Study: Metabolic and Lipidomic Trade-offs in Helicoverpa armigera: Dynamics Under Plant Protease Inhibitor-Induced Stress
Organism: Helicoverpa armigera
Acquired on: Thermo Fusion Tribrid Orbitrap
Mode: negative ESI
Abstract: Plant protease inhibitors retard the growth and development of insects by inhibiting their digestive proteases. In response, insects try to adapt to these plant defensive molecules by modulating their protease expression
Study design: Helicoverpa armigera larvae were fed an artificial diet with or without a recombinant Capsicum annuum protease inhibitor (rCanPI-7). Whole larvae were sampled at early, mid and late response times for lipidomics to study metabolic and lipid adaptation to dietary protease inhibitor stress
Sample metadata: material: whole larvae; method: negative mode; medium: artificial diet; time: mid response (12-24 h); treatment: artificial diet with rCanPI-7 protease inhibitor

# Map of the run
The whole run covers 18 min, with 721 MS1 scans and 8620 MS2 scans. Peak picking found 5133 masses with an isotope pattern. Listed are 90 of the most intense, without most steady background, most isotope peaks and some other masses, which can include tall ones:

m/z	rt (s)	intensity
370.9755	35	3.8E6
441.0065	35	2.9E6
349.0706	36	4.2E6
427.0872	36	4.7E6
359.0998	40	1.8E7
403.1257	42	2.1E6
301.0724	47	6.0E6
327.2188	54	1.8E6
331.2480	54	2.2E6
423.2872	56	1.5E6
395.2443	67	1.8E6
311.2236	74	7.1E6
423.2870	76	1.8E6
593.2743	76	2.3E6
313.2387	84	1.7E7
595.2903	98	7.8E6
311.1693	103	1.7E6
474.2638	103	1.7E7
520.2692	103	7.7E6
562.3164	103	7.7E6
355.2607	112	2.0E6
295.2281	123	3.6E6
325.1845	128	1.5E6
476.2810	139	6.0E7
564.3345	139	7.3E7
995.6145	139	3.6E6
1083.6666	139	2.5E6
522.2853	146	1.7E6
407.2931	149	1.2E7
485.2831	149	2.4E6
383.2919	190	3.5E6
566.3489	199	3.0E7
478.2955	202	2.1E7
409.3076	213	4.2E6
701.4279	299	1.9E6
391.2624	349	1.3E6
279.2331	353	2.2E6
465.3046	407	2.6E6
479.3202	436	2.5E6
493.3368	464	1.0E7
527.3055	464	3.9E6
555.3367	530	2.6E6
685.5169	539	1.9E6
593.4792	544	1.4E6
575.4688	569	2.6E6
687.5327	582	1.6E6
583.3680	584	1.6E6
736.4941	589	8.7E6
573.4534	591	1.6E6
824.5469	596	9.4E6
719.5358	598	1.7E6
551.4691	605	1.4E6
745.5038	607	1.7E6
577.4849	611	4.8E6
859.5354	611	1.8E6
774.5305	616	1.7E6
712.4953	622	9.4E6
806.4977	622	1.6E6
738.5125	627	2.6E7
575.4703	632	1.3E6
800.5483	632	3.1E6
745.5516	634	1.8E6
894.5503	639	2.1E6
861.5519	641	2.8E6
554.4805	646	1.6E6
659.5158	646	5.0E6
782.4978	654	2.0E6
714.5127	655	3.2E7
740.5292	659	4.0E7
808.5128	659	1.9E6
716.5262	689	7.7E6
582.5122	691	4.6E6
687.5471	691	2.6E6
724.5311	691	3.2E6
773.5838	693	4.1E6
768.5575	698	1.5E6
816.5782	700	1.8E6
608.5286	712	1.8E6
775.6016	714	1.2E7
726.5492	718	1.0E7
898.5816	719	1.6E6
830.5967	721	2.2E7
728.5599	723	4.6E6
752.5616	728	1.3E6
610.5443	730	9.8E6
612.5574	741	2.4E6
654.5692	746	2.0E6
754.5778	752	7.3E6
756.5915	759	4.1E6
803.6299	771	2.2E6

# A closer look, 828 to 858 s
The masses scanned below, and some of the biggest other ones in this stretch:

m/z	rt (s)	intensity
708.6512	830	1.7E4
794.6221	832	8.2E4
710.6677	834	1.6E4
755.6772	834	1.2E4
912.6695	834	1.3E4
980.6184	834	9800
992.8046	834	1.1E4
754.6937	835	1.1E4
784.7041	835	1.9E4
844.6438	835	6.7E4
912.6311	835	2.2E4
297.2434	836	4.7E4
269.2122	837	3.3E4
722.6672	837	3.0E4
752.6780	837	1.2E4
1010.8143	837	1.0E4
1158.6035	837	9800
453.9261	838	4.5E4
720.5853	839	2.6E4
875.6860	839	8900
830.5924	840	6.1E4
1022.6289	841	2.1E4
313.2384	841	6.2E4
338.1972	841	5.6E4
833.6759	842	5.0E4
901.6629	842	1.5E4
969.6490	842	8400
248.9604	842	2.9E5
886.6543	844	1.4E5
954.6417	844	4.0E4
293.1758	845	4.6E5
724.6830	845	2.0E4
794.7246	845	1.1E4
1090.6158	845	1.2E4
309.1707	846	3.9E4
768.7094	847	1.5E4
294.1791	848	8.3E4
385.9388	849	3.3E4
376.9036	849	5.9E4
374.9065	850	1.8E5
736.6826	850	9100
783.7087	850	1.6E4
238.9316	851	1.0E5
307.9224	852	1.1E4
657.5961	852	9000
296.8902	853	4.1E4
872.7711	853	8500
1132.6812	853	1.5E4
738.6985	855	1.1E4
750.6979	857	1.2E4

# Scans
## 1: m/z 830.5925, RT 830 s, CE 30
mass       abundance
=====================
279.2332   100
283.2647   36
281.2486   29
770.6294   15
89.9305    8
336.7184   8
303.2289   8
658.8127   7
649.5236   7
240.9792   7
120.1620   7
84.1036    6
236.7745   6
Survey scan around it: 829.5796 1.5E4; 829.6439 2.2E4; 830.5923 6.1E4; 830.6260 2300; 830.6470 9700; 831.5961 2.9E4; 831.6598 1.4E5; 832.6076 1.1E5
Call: Composition C45H85NO10P-; not identified further. Confidence 0.98. Likely class: Glycerophospholipids.
Assigned peaks: 283.2647 C18H35O2- | 281.2486 C18H33O2- | 279.2332 C18H31O2-

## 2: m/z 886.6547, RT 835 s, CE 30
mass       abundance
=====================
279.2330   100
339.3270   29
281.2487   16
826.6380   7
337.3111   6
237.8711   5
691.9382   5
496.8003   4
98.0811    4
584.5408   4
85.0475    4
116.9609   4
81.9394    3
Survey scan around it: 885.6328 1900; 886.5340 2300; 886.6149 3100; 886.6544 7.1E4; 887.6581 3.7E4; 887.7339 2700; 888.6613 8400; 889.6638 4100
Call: PC 18:2_22:0, C48H92NO8P, [M+HCOO]-; phosphatidylcholine by its class-specific fragments.
Assigned peaks: 339.3270 C22H43O2- | 337.3111 C22H41O2- | 281.2487 C18H33O2- | 279.2330 C18H31O2-

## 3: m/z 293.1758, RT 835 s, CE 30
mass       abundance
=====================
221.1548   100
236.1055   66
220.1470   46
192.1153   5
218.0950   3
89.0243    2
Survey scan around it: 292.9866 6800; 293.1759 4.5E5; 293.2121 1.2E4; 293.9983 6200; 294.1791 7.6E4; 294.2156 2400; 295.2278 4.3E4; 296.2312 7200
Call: Formula only (level 4): ion C17H25O4-; adduct uncertain.
Assigned peaks: 236.1055 C13H16O4-• | 221.1548 C14H21O2- (C3H4O2 lost) | 220.1470 C14H20O2-•

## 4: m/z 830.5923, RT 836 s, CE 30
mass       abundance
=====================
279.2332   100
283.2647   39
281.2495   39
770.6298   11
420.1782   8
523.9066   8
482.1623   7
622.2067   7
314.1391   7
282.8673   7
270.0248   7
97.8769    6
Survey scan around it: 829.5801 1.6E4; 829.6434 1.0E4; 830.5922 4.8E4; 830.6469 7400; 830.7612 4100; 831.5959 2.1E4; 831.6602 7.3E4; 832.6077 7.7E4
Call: Composition C45H85NO10P-; not identified further. Confidence 0.98. Likely class: Glycerophospholipids.
Assigned peaks: 420.1782 C18H31NO8P- | 314.1391 C18H20NO4- | 283.2647 C18H35O2- | 281.2495 C18H33O2- | 279.2332 C18H31O2-

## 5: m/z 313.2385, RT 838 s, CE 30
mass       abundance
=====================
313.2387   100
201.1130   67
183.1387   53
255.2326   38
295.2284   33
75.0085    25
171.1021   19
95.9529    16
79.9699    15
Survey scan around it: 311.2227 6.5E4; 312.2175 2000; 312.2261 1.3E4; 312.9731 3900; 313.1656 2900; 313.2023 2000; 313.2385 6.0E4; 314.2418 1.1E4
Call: Composition C18H33O4-; not identified further. Confidence 1.00. Likely class: Fatty Acyls. Possibly formed in the source.
Assigned peaks: 313.2387 C18H33O4- precursor | 295.2284 C18H31O3- (H2O lost) | 255.2326 C16H31O2- (C2H2O2 lost) | 201.1130 C10H17O4- | 183.1387 C11H19O2- | 171.1021 C9H15O3- | 75.0085 C2H3O3-

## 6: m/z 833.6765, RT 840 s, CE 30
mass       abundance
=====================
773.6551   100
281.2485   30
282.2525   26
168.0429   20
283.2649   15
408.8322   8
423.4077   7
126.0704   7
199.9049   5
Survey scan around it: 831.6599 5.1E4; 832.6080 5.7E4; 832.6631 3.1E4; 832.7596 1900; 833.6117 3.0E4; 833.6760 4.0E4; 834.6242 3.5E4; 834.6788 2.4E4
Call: Fragments are those of a sphingomyelin. Mass fits SM 40:0;O2, C45H93N2O6P, as [M+HCOO]-.
Assigned peaks: 773.6551 C44H90N2O6P- (C2H4O2 lost) | 283.2649 C18H35O2- | 281.2485 C18H33O2- | 168.0429 C4H11NO4P-

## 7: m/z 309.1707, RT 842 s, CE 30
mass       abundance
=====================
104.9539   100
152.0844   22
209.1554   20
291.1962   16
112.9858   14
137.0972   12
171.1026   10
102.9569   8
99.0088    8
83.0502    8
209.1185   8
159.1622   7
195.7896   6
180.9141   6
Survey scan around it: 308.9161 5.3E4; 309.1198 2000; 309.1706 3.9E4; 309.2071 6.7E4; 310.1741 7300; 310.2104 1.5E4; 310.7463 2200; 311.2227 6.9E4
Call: Tentative composition C17H25O5-. The call may need more than this one scan. Much of the strong signal is not assigned to this ion. The spectrum may be mixed.

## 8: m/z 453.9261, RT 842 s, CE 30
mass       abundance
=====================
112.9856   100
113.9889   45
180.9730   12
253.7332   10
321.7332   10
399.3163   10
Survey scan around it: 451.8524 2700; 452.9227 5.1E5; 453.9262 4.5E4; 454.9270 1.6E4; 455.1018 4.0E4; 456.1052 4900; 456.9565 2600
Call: Likely inorganic or metal-containing ion. Confidence 0.80.

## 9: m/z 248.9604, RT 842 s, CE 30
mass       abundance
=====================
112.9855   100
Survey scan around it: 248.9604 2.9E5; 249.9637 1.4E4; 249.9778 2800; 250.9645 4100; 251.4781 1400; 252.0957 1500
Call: Likely inorganic or metal-containing ion. Confidence 0.65.

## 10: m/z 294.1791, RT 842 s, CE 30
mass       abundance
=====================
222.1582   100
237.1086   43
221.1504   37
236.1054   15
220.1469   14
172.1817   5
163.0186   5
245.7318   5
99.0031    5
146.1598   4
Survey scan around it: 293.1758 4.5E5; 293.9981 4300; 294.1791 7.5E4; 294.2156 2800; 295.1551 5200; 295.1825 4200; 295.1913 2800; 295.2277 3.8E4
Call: Composition C17H25O4-; not identified further. The selected precursor is its M+1 isotope peak.

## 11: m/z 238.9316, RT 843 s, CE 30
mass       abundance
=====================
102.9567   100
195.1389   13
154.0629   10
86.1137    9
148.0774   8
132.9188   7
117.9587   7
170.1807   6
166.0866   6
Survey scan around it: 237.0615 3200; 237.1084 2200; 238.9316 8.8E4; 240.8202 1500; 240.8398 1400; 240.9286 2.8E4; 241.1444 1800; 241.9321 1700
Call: Likely inorganic or metal-containing ion. Confidence 0.80.

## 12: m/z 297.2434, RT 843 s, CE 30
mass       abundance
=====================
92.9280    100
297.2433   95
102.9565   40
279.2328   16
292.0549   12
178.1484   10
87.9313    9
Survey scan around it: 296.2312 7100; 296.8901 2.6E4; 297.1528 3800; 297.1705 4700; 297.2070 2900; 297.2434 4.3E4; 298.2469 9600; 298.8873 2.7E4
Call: Likely inorganic or metal-containing ion. Confidence 0.80.

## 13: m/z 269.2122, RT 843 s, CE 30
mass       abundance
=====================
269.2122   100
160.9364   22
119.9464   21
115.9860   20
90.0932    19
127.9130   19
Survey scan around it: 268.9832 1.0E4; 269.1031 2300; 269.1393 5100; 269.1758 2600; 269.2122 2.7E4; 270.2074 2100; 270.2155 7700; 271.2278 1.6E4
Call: Tentative composition C16H29O3-. This scan alone may not settle the call. Much of the strong signal is not assigned to this ion.

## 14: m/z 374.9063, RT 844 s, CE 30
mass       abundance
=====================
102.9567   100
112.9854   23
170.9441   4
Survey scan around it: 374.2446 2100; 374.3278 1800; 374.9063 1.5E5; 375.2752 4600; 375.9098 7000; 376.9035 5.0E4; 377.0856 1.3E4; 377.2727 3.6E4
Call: Probably not a sample metabolite as such: salt cluster ion, C5H5O10ClNa5-. Confidence 0.97.

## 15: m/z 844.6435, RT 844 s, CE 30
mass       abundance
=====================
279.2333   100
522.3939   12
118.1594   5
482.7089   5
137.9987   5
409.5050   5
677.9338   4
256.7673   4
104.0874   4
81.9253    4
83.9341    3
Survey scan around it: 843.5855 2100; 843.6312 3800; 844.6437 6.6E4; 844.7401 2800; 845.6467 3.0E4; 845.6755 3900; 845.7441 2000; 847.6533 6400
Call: A weak lead: PC O-38:2, C46H90NO7P, [M+HCOO]-. This scan alone may not settle the call. Confidence 0.66.
Assigned peaks: 522.3939 C27H57NO6P- | 279.2333 C18H31O2-

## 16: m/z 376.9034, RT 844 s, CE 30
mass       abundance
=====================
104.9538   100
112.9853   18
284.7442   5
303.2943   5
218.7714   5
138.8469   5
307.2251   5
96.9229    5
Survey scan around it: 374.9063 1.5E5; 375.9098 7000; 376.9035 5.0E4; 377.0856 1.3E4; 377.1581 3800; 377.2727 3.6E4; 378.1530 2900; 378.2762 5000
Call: Likely inorganic or metal-containing ion. Confidence 0.65. The spectrum may be mixed.

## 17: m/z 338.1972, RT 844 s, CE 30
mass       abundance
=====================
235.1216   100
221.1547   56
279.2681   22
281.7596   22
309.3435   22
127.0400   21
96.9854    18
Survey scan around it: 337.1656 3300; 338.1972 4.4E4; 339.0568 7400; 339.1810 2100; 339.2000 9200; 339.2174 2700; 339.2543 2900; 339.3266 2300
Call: Tentative composition C18H28NO5-. Confidence 0.73.
Assigned peaks: 235.1216 C13H17NO3-• | 221.1547 C14H21O2- | 127.0400 C6H7O3-

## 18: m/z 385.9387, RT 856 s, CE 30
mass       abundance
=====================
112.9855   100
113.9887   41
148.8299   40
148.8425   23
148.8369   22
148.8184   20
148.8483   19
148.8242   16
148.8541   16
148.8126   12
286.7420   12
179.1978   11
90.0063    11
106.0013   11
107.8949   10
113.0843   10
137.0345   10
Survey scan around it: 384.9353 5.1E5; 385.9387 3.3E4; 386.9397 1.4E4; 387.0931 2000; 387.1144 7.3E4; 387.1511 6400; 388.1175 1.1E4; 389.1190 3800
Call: Likely inorganic or metal-containing ion. Confidence 0.80.

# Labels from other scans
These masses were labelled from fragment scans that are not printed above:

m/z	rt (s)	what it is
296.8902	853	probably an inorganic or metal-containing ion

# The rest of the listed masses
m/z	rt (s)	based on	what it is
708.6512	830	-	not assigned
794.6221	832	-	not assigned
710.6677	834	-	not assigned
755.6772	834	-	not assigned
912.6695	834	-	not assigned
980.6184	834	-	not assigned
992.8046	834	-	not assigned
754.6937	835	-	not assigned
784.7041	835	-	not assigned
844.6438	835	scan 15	tentatively PC O-38:2, C46H90NO7P [M+HCOO]-
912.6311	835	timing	probably [M+HCOO+HCOONa]- of the molecule that gives 844.6438 (tentatively PC O-38:2)
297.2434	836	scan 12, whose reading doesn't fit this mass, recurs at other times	not assigned (perhaps background, or a peak's tail)
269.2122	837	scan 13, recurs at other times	tentatively C16H29O3- (the spectrum may be mixed) (perhaps background, or a peak's tail)
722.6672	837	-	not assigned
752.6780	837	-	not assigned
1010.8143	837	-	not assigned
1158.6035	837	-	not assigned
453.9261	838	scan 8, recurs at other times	probably an inorganic or metal-containing ion (perhaps background, or a peak's tail)
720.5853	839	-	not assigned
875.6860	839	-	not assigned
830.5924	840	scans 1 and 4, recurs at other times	C45H85NO10P- (perhaps background, or a peak's tail)
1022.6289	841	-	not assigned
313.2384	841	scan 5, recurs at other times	C18H33O4- (perhaps background, or a peak's tail)
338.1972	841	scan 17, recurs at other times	tentatively C18H28NO5- (perhaps background, or a peak's tail)
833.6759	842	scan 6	SM 40:0;O2, C45H93N2O6P [M+HCOO]-
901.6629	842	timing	probably [M+HCOO+HCOONa]- of the molecule that gives 833.6759 (SM 40:0;O2)
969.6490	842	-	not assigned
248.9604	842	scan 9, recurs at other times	probably an inorganic or metal-containing ion (perhaps background, or a peak's tail)
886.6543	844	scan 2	PC 18:2_22:0, C48H92NO8P [M+HCOO]-
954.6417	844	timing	probably [M+HCOO+HCOONa]- of the molecule that gives 886.6543 (PC 18:2_22:0)
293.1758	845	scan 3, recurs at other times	C17H25O4- (perhaps background, or a peak's tail)
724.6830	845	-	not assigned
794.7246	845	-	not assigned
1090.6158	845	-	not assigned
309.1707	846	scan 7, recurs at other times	tentatively C17H25O5- (the spectrum may be mixed) (perhaps background, or a peak's tail)
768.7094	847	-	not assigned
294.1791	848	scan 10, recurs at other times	perhaps an isotope peak of C17H25O4- (perhaps background, or a peak's tail)
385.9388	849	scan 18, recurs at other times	probably an inorganic or metal-containing ion (perhaps background, or a peak's tail)
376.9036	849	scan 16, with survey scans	probably an isotope peak of 374.9065
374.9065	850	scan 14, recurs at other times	probably a salt cluster ion (perhaps background, or a peak's tail)
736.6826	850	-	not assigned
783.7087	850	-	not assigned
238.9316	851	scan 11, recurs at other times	probably an inorganic or metal-containing ion (perhaps background, or a peak's tail)
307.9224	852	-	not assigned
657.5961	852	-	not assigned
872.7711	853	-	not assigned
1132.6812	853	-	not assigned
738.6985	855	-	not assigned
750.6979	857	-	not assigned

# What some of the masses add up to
- At 835 s, 2 masses probably come from one molecule, tentatively PC O-38:2 (C46H90NO7P): 844.6438 [M+HCOO]- and 912.6311 [M+HCOO+HCOONa]-.
- At 842 s, 2 masses probably come from one molecule, SM 40:0;O2 (C45H93N2O6P): 833.6759 [M+HCOO]- and 901.6629 [M+HCOO+HCOONa]-.
- At 844 s, 2 masses probably come from one molecule, PC 18:2_22:0 (C48H92NO8P): 886.6543 [M+HCOO]- and 954.6417 [M+HCOO+HCOONa]-.